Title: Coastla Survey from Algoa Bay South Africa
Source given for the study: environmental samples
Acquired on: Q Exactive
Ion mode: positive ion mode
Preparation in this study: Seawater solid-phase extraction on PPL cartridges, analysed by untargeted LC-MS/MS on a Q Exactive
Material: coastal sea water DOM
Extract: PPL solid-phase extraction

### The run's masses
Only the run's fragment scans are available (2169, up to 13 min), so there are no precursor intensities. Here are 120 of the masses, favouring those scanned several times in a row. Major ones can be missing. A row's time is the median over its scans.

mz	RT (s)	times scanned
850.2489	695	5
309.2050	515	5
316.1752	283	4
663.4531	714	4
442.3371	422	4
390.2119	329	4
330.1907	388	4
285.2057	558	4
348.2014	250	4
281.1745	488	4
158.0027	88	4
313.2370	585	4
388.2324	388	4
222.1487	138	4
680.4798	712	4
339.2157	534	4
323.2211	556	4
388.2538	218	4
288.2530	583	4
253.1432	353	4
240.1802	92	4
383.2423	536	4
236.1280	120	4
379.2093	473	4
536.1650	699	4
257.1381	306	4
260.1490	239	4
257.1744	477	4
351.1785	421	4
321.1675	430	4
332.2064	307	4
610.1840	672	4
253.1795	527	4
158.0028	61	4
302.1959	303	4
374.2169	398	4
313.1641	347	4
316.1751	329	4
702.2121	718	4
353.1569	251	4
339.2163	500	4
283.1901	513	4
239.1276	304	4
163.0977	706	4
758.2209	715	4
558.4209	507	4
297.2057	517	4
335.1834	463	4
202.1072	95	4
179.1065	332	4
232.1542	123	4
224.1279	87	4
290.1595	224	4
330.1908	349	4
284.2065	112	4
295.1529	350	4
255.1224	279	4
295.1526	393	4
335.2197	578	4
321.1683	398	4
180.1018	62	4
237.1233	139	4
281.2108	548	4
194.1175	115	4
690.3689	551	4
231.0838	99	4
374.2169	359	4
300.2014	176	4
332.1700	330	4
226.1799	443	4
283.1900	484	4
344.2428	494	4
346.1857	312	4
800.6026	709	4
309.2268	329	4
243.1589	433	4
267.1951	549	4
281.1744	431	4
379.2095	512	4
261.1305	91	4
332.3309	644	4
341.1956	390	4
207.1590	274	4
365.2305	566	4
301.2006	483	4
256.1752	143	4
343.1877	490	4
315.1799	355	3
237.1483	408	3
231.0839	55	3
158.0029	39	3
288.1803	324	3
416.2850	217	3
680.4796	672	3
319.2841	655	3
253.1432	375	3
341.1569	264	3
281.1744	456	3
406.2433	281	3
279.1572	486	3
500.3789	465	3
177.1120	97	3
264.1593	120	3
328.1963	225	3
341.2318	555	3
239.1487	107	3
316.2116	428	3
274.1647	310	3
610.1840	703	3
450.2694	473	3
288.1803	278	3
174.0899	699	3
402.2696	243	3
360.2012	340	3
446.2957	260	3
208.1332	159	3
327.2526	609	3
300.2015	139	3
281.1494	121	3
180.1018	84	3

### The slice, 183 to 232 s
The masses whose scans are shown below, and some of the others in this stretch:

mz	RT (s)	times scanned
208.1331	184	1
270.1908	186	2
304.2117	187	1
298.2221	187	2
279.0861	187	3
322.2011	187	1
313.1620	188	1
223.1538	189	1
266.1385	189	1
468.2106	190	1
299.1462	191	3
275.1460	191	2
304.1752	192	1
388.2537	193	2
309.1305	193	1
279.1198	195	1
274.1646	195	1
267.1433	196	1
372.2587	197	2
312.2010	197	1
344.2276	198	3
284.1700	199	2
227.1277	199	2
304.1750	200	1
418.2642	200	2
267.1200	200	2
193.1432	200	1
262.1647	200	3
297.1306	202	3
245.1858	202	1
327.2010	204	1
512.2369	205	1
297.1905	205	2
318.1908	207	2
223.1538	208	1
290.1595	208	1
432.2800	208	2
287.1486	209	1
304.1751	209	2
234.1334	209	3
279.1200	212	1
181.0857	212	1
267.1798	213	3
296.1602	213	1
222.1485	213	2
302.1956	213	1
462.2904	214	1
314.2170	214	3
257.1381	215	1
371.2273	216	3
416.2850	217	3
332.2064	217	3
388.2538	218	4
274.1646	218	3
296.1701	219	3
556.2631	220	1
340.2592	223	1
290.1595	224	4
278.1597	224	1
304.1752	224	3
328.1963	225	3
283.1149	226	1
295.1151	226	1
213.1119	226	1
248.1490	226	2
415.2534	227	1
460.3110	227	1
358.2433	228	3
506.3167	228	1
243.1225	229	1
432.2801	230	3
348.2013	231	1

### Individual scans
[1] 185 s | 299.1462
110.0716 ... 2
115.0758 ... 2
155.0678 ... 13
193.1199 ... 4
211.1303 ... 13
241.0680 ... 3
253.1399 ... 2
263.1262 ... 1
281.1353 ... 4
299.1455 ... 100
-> Ion formula probably C13H24NaO6+. Confidence 0.61.
Fragment ions: 115.0758 = C6H11O2+ | 155.0678 = C6H12NaO3+ | 193.1199 = C10H18NaO2+ | 211.1303 = C10H20NaO3+ loss of C3H4O3 | 241.0680 = C9H14NaO6+ loss of C4H10 | 299.1455 = C13H24NaO6+ (precursor)

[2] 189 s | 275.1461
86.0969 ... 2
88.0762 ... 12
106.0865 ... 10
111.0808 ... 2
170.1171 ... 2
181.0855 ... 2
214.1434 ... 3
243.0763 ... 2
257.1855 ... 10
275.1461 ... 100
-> Small ions: 111.0808 C7H11O+, 106.0865 C4H12NO2+.

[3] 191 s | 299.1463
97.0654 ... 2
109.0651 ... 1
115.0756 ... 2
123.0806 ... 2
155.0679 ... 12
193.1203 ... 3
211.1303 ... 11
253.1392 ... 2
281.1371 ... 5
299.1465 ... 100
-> Ion formula probably C13H24NaO6+. Confidence 0.61.
Fragment ions: 97.0654 = C6H9O+ | 109.0651 = C7H9O+ | 115.0756 = C6H11O2+ | 155.0679 = C6H12NaO3+ | 193.1203 = C10H18NaO2+ | 211.1303 = C10H20NaO3+ loss of C3H4O3 | 281.1371 = C13H22NaO5+ loss of H2O | 299.1465 = C13H24NaO6+ (precursor)

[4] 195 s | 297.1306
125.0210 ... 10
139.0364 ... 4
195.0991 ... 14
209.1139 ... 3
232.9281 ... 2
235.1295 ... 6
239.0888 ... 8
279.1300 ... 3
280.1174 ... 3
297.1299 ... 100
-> Ion C13H22NaO6+, likely [M+Na]+ of C13H22O6; structure open. Confidence 0.91.
Fragment ions: 125.0210 = C4H6NaO3+ | 139.0364 = C5H8NaO3+ | 195.0991 = C9H16NaO3+ | 239.0888 = C10H16NaO5+ loss of C3H6O | 297.1299 = C13H22NaO6+ (precursor)

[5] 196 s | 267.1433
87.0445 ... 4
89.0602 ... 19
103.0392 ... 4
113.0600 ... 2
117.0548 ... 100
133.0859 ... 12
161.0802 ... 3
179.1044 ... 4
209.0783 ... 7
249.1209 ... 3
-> Ion C11H23O7+, likely [M+H]+ of C11H22O7; structure open. Confidence 0.98.
Possible structures for C11H22O7 [M+H]+ (probability): COC(=O)COCCOCCOCCOCCO 0.37 | not listed 0.63
Fragment ions: 89.0602 = C4H9O2+ | 103.0392 = C4H7O3+ | 117.0548 = C5H9O3+ | 133.0859 = C6H13O3+

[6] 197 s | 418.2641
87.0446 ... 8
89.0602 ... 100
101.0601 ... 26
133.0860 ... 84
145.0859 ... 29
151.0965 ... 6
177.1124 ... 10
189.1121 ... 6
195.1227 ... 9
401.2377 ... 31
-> Ion C17H40NO10+, likely [M+NH4]+ of C17H36O10; structure open. Confidence 1.00.
Possible structures for C17H36O10 [M+NH4]+ (probability): OCCOCCOCCOCCOCCOCC(O)COCCOCCO (in silico) 0.08 | OCCOCCOCCOCCOCC(O)COCCOCCOCCO (in silico) 0.07 | not listed 0.85
Fragment ions: 87.0446 = C4H7O2+ | 89.0602 = C4H9O2+ | 101.0601 = C5H9O2+ | 133.0860 = C6H13O3+ | 145.0859 = C7H13O3+ | 151.0965 = C6H15O4+ | 177.1124 = C8H17O4+ | 189.1121 = C9H17O4+ | 195.1227 = C8H19O5+ | 401.2377 = C17H37O10+ loss of NH3

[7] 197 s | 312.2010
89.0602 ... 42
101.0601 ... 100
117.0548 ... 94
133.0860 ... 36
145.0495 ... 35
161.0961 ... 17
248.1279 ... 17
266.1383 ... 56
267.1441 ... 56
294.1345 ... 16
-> Ion C13H30NO7+, likely [M+NH4]+ of C13H26O7; structure open. Confidence 0.94.
Possible structures for C13H26O7 [M+NH4]+ (probability): CCOCCOCCOCCOCCOCC(=O)OC 0.11 | not listed 0.89
Fragment ions: 89.0602 = C4H9O2+ | 101.0601 = C5H9O2+ | 117.0548 = C5H9O3+ | 133.0860 = C6H13O3+ | 145.0495 = C6H9O4+ | 161.0961 = C11H13O+ | 267.1441 = C11H23O7+ loss of C2H7N

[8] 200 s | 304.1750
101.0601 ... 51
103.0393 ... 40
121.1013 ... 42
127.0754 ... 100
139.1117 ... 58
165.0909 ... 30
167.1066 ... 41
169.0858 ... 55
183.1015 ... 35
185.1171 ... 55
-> Ion formula C14H26NO6+; adduct and structure open. Confidence 1.00.
Fragment ions: 101.0601 = C5H9O2+ | 103.0393 = C4H7O3+ | 127.0754 = C7H11O2+ | 139.1117 = C9H15O+ | 165.0909 = C10H13O2+ | 167.1066 = C10H15O2+ | 169.0858 = C9H13O3+ | 183.1015 = C10H15O3+ | 185.1171 = C10H17O3+

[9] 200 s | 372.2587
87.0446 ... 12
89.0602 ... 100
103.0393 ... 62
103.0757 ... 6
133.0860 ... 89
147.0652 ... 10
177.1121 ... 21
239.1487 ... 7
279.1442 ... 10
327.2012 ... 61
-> Ion C16H38NO8+, likely [M+NH4]+ of C16H34O8; structure open. Confidence 0.83.
Possible structures for C16H34O8 [M+NH4]+ (probability): CCOCCOCCOCCOCCOCCOCCOCCO 0.13 | not listed 0.87
Fragment ions: 87.0446 = C4H7O2+ | 89.0602 = C4H9O2+ | 103.0393 = C4H7O3+ | 103.0757 = C5H11O2+ | 133.0860 = C6H13O3+ | 147.0652 = C6H11O4+ | 177.1121 = C8H17O4+ | 239.1487 = C10H23O6+ | 327.2012 = C14H31O8+ loss of C2H7N

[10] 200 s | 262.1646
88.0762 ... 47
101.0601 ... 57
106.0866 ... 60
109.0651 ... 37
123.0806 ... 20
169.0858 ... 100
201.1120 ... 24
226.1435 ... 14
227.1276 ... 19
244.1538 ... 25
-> Ion formula C12H24NO5+; adduct and structure open. Confidence 1.00.
Fragment ions: 101.0601 = C5H9O2+ | 109.0651 = C7H9O+ | 169.0858 = C9H13O3+ | 201.1120 = C10H17O4+ loss of C2H7NO | 226.1435 = C12H20NO3+ loss of 2 H2O | 227.1276 = C12H19O4+ loss of H2O + NH3

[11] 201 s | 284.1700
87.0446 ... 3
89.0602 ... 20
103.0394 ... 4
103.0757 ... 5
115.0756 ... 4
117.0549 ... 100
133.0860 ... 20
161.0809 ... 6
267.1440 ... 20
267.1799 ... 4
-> Comes out with scan 5, and together they fit one molecule, C11H22O7, as [M+H]+ there and [M+NH4]+ here. Tentatively COC(=O)COCCOCCOCCOCCO (C11H22O7, [M+NH4]+). Confidence 0.69.
Possible structures for C11H22O7 [M+NH4]+ (probability): COC(=O)COCCOCCOCCOCCO 0.69 | not listed 0.31
Fragment ions: 89.0602 = C4H9O2+ | 103.0394 = C4H7O3+ | 103.0757 = C5H11O2+ | 115.0756 = C6H11O2+ | 117.0549 = C5H9O3+ | 133.0860 = C6H13O3+ | 267.1440 = C11H23O7+ loss of NH3

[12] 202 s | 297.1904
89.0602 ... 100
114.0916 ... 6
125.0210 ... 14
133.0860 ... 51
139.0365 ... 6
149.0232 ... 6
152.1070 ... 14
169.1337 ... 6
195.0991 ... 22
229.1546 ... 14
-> Ion C13H29O7+, likely [M+H]+ of C13H28O7; structure open. Confidence 0.97. Class: Organooxygen compounds.
Possible structures for C13H28O7 [M+H]+ (probability): OCCCOCCOCCOCCOCCOCCO 0.10 | CC(O)COCCOCCOCCOCCOCCO 0.04 | hexaethylene glycol monomethyl ether, COCCOCCOCCOCCOCCOCCO 0.03 | not listed 0.83
Fragment ions: 89.0602 = C4H9O2+ | 133.0860 = C6H13O3+

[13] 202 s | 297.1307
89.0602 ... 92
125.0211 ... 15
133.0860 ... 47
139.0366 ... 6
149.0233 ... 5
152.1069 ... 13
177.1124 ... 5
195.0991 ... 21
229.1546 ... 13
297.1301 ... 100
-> Ion C13H22NaO6+, likely [M+Na]+ of C13H22O6; structure open. A better scan would help confirm this. Confidence 0.84.
Fragment ions: 89.0602 = C4H9O2+ | 125.0211 = C4H6NaO3+ | 133.0860 = C6H13O3+ | 139.0366 = C5H8NaO3+ | 149.0233 = C8H5O3+ | 177.1124 = C8H17O4+ | 195.0991 = C9H16NaO3+ | 297.1301 = C13H22NaO6+ (precursor)

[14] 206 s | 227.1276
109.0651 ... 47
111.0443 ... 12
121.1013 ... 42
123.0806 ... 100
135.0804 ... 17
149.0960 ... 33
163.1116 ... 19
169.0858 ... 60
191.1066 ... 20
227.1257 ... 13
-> Ion formula C12H19O4+; adduct and structure open. Confidence 1.00.
Fragment ions: 109.0651 = C7H9O+ | 111.0443 = C6H7O2+ | 135.0804 = C9H11O+ loss of C3H8O3 | 149.0960 = C10H13O+ loss of C2H6O3 | 163.1116 = C11H15O+ loss of CH2O2 + H2O | 169.0858 = C9H13O3+ loss of C3H6O | 191.1066 = C12H15O2+ loss of 2 H2O | 227.1257 = C12H19O4+ (precursor)

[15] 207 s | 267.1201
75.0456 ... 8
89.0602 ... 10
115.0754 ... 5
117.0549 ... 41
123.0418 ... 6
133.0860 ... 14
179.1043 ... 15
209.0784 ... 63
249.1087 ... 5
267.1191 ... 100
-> Small ions: 133.0860 C6H13O3+, 117.0549 C5H9O3+, 115.0754 C6H11O2+, 89.0602 C4H9O2+. Possible markers: 133.0860 (polyethylene glycol unit), 89.0602 (polyethylene glycol unit). Candidate ion formulas, none certain: C12H20NaO5+ 0.37.

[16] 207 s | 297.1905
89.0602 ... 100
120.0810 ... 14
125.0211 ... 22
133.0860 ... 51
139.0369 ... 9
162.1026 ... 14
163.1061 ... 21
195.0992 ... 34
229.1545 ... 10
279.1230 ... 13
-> Small ions: 162.1026 C9H12N3+, 133.0860 C6H13O3+, 120.0810 C8H10N+, 89.0602 C4H9O2+. Possible markers: 133.0860 (polyethylene glycol unit), 89.0602 (polyethylene glycol unit).

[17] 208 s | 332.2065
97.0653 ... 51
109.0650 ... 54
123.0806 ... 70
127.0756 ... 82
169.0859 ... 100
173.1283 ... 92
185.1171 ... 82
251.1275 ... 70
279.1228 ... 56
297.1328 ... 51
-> Ion formula probably C16H30NO6+. This spectrum alone may not be enough to confirm it. Confidence 0.55.
Fragment ions: 97.0653 = C6H9O+ | 109.0650 = C7H9O+ | 127.0756 = C7H11O2+ | 169.0859 = C9H13O3+ | 185.1171 = C10H17O3+ | 251.1275 = C14H19O4+

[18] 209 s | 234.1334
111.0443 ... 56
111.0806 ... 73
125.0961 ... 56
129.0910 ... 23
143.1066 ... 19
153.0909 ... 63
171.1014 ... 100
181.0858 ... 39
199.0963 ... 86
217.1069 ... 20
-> Ion formula C10H20NO5+; adduct and structure open. Confidence 1.00.
Fragment ions: 111.0443 = C6H7O2+ | 111.0806 = C7H11O+ | 125.0961 = C8H13O+ | 129.0910 = C7H13O2+ | 143.1066 = C8H15O2+ loss of C2H5NO3 | 153.0909 = C9H13O2+ | 171.1014 = C9H15O3+ loss of CH5NO2 | 181.0858 = C10H13O3+ loss of 2 H2O + NH3 | 199.0963 = C10H15O4+ loss of H2O + NH3 | 217.1069 = C10H17O5+ loss of NH3

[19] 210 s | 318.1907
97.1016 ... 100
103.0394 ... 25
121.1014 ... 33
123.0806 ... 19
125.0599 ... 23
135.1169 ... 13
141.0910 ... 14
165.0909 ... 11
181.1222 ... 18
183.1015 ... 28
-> Ion formula probably C15H28NO6+. Confidence 0.89.
Fragment ions: 97.1016 = C7H13+ | 103.0394 = C4H7O3+ | 125.0599 = C7H9O2+ | 135.1169 = C10H15+ | 141.0910 = C8H13O2+ | 165.0909 = C10H13O2+ | 181.1222 = C11H17O2+ | 183.1015 = C10H15O3+

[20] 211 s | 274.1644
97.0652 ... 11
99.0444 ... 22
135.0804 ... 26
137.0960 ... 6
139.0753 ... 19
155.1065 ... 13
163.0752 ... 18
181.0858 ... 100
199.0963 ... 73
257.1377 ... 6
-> Ion formula C13H24NO5+; adduct and structure open. Confidence 1.00.
Fragment ions: 97.0652 = C6H9O+ | 99.0444 = C5H7O2+ | 135.0804 = C9H11O+ | 139.0753 = C8H11O2+ | 155.1065 = C9H15O2+ | 163.0752 = C10H11O2+ | 181.0858 = C10H13O3+ | 199.0963 = C10H15O4+ loss of C3H9NO

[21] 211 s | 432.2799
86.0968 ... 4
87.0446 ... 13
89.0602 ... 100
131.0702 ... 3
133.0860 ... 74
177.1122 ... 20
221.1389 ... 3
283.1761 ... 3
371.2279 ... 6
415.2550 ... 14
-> [M+NH4]+ of C18H38O10, probably Nonaethylene glycol, OCCOCCOCCOCCOCCOCCOCCOCCOCCO. Confidence 0.87.
Possible structures for C18H38O10 [M+NH4]+ (probability): Nonaethylene glycol, OCCOCCOCCOCCOCCOCCOCCOCCOCCO 0.87 | not listed 0.13
Fragment ions: 87.0446 = C4H7O2+ | 89.0602 = C4H9O2+ from *CCOCCO | 133.0860 = C6H13O3+ from *CCOCCOCCO | 177.1122 = C8H17O4+ from *CCOCCOCCOCCO | 371.2279 = C16H35O9+ from *OCCOCCOCCOCCOCCOCCOCCOCCO | 415.2550 = C18H39O10+ loss of NH3

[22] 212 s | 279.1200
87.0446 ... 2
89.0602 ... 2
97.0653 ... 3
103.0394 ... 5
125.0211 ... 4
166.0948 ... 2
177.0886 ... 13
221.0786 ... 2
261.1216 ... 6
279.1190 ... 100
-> Small ions: 103.0394 C4H7O3+, 97.0653 C6H9O+, 89.0602 C4H9O2+, 87.0446 C4H7O2+. Possible markers: 89.0602 (polyethylene glycol unit).

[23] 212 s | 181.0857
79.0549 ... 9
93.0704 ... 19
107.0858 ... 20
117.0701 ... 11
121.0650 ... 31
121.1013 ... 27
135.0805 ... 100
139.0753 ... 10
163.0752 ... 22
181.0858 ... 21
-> Ion formula C10H13O3+; adduct and structure open. Confidence 1.00.
Fragment ions: 79.0549 = C6H7+ | 93.0704 = C7H9+ loss of C3H4O3 | 107.0858 = C8H11+ loss of C2H2O3 | 117.0701 = C9H9+ loss of CH2O2 + H2O | 121.0650 = C8H9O+ loss of C2H4O2 | 135.0805 = C9H11O+ loss of CH2O2 | 139.0753 = C8H11O2+ loss of C2H2O | 163.0752 = C10H11O2+ loss of H2O | 181.0858 = C10H13O3+ (precursor)

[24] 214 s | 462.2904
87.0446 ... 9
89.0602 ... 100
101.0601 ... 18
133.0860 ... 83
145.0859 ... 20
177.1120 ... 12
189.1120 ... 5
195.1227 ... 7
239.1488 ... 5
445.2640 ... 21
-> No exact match. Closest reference: undecaethylene glycol, OCCOCCOCCOCCOCCOCCOCCOCCOCCOCCOCCO ([M+NH4]+ 520.3328), shifted by -58.0419 (-C3H6O). That gives C19H40O11 ([M+NH4]+). The formula is firmer than the structure.
Fragment ions: 87.0446 = C4H7O2+ | 89.0602 = C4H9O2+ | 133.0860 = C6H13O3+ | 177.1120 = C8H17O4+ | 445.2640 = C19H41O11+ loss of NH3

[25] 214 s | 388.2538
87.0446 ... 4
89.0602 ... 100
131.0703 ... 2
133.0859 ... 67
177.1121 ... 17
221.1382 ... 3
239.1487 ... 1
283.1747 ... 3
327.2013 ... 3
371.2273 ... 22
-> C16H34O9, seen as [M+NH4]+; assigned to Octaethylene glycol, OCCOCCOCCOCCOCCOCCOCCOCCO. Confidence 0.91. Class: Organooxygen compounds.
Possible structures for C16H34O9 [M+NH4]+ (probability): Octaethylene glycol, OCCOCCOCCOCCOCCOCCOCCOCCO 0.91 | not listed 0.09
Fragment ions: 87.0446 = C4H7O2+ | 89.0602 = C4H9O2+ from *CCOCCO | 133.0859 = C6H13O3+ from *CCOCCOCCO | 177.1121 = C8H17O4+ from *CCOCCOCCOCCO | 371.2273 = C16H35O9+ loss of NH3

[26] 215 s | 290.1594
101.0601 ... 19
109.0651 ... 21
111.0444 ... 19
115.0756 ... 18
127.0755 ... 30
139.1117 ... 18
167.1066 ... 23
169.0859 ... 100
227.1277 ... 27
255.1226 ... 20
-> Ion formula C13H24NO6+; adduct and structure open. Confidence 0.99.
Fragment ions: 101.0601 = C5H9O2+ | 109.0651 = C7H9O+ | 111.0444 = C6H7O2+ | 115.0756 = C6H11O2+ | 127.0755 = C7H11O2+ | 139.1117 = C9H15O+ | 167.1066 = C10H15O2+ | 169.0859 = C9H13O3+ | 227.1277 = C12H19O4+ loss of CH5NO2 | 255.1226 = C13H19O5+ loss of H2O + NH3

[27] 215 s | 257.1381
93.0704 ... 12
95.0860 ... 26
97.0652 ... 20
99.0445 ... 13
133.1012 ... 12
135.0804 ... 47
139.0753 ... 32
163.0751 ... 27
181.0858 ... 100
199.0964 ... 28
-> Ion C13H21O5+, likely [M+H]+ of C13H20O5; structure open. Confidence 0.79.
Fragment ions: 93.0704 = C7H9+ | 95.0860 = C7H11+ | 97.0652 = C6H9O+ | 99.0445 = C5H7O2+ | 133.1012 = C10H13+ | 135.0804 = C9H11O+ | 139.0753 = C8H11O2+ | 163.0751 = C10H11O2+ | 181.0858 = C10H13O3+ loss of C3H8O2 | 199.0964 = C10H15O4+ loss of C3H6O

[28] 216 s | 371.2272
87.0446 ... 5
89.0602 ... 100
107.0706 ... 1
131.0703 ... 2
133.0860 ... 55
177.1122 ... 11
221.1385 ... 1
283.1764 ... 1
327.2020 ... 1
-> Comes out with scan 25, and together they fit one molecule, C16H34O9, as [M+NH4]+ there and [M+H]+ here. So this ion is probably C16H35O9+.
Fragment ions: 87.0446 = C4H7O2+ | 89.0602 = C4H9O2+ | 133.0860 = C6H13O3+ | 177.1122 = C8H17O4+

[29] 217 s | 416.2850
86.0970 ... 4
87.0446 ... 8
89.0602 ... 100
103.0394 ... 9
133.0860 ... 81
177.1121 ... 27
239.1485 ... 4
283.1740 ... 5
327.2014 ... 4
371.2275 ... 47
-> Ion C18H42NO9+, likely [M+NH4]+ of C18H38O9; structure open. Confidence 0.83. Class: Organooxygen compounds.
Possible structures for C18H38O9 [M+NH4]+ (probability): 3,6,9,12,15,18,21,24-octaoxahexacosan-1-ol, CCOCCOCCOCCOCCOCCOCCOCCOCCO 0.41 | not listed 0.59
Fragment ions: 87.0446 = C4H7O2+ | 89.0602 = C4H9O2+ | 103.0394 = C4H7O3+ | 133.0860 = C6H13O3+ | 177.1121 = C8H17O4+ | 239.1485 = C10H23O6+ | 371.2275 = C16H35O9+ loss of C2H7N

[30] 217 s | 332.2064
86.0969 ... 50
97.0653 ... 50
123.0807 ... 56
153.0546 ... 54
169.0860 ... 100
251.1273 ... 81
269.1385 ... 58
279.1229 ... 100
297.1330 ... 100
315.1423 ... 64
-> Ion formula probably C16H30NO6+. This spectrum alone may not be enough to confirm it. Confidence 0.58.
Fragment ions: 97.0653 = C6H9O+ | 153.0546 = C8H9O3+ | 169.0860 = C9H13O3+ | 251.1273 = C14H19O4+ | 269.1385 = C14H21O5+

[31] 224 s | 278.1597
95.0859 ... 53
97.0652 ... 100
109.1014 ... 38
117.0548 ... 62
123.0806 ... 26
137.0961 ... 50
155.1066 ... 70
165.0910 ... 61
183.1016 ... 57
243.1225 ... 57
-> Ion formula C12H24NO6+; adduct and structure open. Confidence 1.00.
Fragment ions: 95.0859 = C7H11+ | 97.0652 = C6H9O+ | 109.1014 = C8H13+ | 117.0548 = C5H9O3+ | 155.1066 = C9H15O2+ | 165.0910 = C10H13O2+ | 183.1016 = C10H15O3+ | 243.1225 = C12H19O5+ loss of H2O + NH3

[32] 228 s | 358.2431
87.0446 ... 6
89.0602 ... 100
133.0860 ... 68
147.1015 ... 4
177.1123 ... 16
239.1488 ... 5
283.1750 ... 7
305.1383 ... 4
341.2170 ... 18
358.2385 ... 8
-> Ion C15H36NO8+, likely [M+NH4]+ of C15H32O8; structure open. Confidence 0.97.
Possible structures for C15H32O8 [M+NH4]+ (probability): COCCOCCOCCOCCOCCOCCOCCO 0.08 | OCCCOCCOCCOCCOCCOCCOCCO 0.05 | not listed 0.87
Fragment ions: 87.0446 = C4H7O2+ | 89.0602 = C4H9O2+ | 133.0860 = C6H13O3+ | 177.1123 = C8H17O4+ | 239.1488 = C10H23O6+ | 283.1750 = C12H27O7+ loss of C3H9NO | 341.2170 = C15H33O8+ loss of NH3

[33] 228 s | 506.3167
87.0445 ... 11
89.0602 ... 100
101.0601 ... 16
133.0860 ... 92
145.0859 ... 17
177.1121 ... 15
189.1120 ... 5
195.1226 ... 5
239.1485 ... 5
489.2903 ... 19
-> Ion C21H48NO12+, likely [M+NH4]+ of C21H44O12; structure open. Confidence 0.99.
Possible structures for C21H44O12 [M+NH4]+ (probability): OCCOCCOCCOCCOCCOCC(O)COCCOCCOCCOCCO (in silico) 0.06 | OCCOCCOCCOCCOCCOCCOCC(O)COCCOCCOCCO (in silico) 0.06 | not listed 0.88
Fragment ions: 87.0445 = C4H7O2+ | 89.0602 = C4H9O2+ | 101.0601 = C5H9O2+ | 133.0860 = C6H13O3+ | 145.0859 = C7H13O3+ | 177.1121 = C8H17O4+ | 189.1120 = C9H17O4+ | 195.1226 = C8H19O5+ | 239.1485 = C10H23O6+ | 489.2903 = C21H45O12+ loss of NH3

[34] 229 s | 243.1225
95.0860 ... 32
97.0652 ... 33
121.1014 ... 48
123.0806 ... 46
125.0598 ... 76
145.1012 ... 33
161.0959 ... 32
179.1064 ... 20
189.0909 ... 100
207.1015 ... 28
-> Precursor ion composition C12H19O5+; no structure assigned.
Fragment ions: 95.0860 = C7H11+ | 97.0652 = C6H9O+ | 125.0598 = C7H9O2+ | 145.1012 = C11H13+ | 161.0959 = C11H13O+ | 179.1064 = C11H15O2+ loss of CH2O2 + H2O | 189.0909 = C12H13O2+ loss of 3 H2O | 207.1015 = C12H15O3+ loss of 2 H2O

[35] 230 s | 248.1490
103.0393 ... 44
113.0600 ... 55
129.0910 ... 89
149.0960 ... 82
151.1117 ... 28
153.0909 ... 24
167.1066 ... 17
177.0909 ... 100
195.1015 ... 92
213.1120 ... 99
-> Ion C11H22NO5+, likely [M+NH4]+ of C11H18O5; structure open. Confidence 0.98.
Fragment ions: 103.0393 = C4H7O3+ | 113.0600 = C6H9O2+ | 129.0910 = C7H13O2+ | 149.0960 = C10H13O+ | 151.1117 = C10H15O+ | 153.0909 = C9H13O2+ | 167.1066 = C10H15O2+ | 177.0909 = C11H13O2+ | 195.1015 = C11H15O3+ loss of 2 H2O + NH3 | 213.1120 = C11H17O4+ loss of H2O + NH3

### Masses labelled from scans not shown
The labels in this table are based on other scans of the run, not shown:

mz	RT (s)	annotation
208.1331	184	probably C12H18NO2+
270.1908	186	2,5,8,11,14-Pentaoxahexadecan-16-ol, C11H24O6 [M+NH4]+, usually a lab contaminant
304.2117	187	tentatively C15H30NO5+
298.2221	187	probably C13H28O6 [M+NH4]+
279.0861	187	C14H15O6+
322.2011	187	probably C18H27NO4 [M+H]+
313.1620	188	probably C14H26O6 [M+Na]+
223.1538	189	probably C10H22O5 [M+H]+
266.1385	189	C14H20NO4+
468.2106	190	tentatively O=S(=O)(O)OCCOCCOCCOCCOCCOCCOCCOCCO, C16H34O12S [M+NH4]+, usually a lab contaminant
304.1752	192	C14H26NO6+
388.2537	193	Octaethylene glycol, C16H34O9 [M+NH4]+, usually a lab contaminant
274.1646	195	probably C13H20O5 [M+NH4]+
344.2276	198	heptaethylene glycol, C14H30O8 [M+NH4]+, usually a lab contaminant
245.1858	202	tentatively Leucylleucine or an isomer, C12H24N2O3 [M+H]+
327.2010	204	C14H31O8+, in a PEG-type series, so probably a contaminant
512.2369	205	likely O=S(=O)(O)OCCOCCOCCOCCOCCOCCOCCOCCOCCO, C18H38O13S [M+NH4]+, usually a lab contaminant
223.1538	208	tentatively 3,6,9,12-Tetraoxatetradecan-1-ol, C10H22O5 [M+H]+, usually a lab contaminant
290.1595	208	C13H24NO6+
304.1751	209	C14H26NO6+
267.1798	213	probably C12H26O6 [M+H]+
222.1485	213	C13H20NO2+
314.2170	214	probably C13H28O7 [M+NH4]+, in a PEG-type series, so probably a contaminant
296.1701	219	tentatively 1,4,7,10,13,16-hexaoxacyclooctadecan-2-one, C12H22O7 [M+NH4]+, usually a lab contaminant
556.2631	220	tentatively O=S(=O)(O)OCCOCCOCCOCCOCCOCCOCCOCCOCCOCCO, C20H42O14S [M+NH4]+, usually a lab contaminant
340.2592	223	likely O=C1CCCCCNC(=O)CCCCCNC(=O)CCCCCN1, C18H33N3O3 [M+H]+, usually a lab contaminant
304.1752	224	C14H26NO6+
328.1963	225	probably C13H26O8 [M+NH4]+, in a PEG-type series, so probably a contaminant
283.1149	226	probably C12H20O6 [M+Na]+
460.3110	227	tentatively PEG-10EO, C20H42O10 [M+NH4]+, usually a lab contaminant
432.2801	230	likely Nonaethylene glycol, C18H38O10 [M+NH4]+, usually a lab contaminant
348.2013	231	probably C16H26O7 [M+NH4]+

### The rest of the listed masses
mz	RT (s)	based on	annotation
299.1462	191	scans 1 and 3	tentatively C13H24NaO6+
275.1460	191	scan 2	unknown
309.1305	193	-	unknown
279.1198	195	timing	probably [M+Na]+ of the molecule that gives 274.1646 (C13H20O5)
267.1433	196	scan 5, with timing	probably [M+H]+ of the molecule that gives 284.1700 (tentatively COC(=O)COCCOCCOCCOCCO), usually a lab contaminant
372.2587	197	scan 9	probably C16H34O8 [M+NH4]+, in a PEG-type series, so probably a contaminant
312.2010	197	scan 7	probably C13H26O7 [M+NH4]+
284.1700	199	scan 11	tentatively COC(=O)COCCOCCOCCOCCO, C11H22O7 [M+NH4]+, usually a lab contaminant
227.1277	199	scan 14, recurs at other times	C12H19O4+ (perhaps background, or a peak's tail)
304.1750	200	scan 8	C14H26NO6+
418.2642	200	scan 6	probably C17H36O10 [M+NH4]+, in a PEG-type series, so probably a contaminant
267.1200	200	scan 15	unknown
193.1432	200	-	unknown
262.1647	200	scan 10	C12H24NO5+
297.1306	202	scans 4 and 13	probably C13H22O6 [M+Na]+
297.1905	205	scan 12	probably C13H28O7 [M+H]+
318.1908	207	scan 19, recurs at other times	tentatively C15H28NO6+ (perhaps background, or a peak's tail)
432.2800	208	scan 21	likely Nonaethylene glycol, C18H38O10 [M+NH4]+, usually a lab contaminant
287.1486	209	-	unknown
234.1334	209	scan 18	C10H20NO5+
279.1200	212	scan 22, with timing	probably [M+Na]+ of the molecule that gives 257.1381 (C13H20O5)
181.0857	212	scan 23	C10H13O3+
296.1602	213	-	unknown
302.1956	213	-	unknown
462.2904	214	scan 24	probably C19H40O11 [M+NH4]+, in a PEG-type series, so probably a contaminant
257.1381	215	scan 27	probably C13H20O5 [M+H]+
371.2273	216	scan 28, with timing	probably [M+H]+ of the molecule that gives 388.2538 (Octaethylene glycol), usually a lab contaminant
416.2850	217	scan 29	probably C18H38O9 [M+NH4]+, in a PEG-type series, so probably a contaminant
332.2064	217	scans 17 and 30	tentatively C16H30NO6+
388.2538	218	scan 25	Octaethylene glycol, C16H34O9 [M+NH4]+, usually a lab contaminant
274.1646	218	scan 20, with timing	probably [M+NH4]+ of the molecule that gives 257.1381 (C13H20O5)
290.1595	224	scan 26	C13H24NO6+
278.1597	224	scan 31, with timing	probably [M+NH4]+ of the molecule that gives 283.1149 (C12H20O6)
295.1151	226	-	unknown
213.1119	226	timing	probably [M+H-H2O]+ of the molecule that gives 248.1490 (C11H18O5)
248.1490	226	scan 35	probably C11H18O5 [M+NH4]+
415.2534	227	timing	probably [M+H]+ of the molecule that gives 432.2801 (likely Nonaethylene glycol), usually a lab contaminant
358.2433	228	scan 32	probably C15H32O8 [M+NH4]+, in a PEG-type series, so probably a contaminant
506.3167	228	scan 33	probably C21H44O12 [M+NH4]+, in a PEG-type series, so probably a contaminant
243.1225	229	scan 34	C12H19O5+

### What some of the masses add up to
- At 195 s, 2 masses probably come from one molecule, C13H20O5: 274.1646 [M+NH4]+ and 279.1198 [M+Na]+.
- At 199 s, 2 masses probably come from one molecule, tentatively COC(=O)COCCOCCOCCOCCO (C11H22O7), usually a lab contaminant: 284.1700 [M+NH4]+ and 267.1433 [M+H]+.
- At 215 s, 3 masses probably come from one molecule, C13H20O5: 257.1381 [M+H]+, 279.1200 [M+Na]+ and 274.1646 [M+NH4]+.
- At 218 s, 2 masses probably come from one molecule, Octaethylene glycol (C16H34O9), usually a lab contaminant: 388.2538 [M+NH4]+ and 371.2273 [M+H]+.
- At 226 s, 2 masses probably come from one molecule, C12H20O6: 283.1149 [M+Na]+ and 278.1597 [M+NH4]+.
- At 226 s, 2 masses probably come from one molecule, C11H18O5: 248.1490 [M+NH4]+ and 213.1119 [M+H-H2O]+.
- At 230 s, 2 masses probably come from one molecule, likely Nonaethylene glycol (C18H38O10), usually a lab contaminant: 432.2801 [M+NH4]+ and 415.2534 [M+H]+.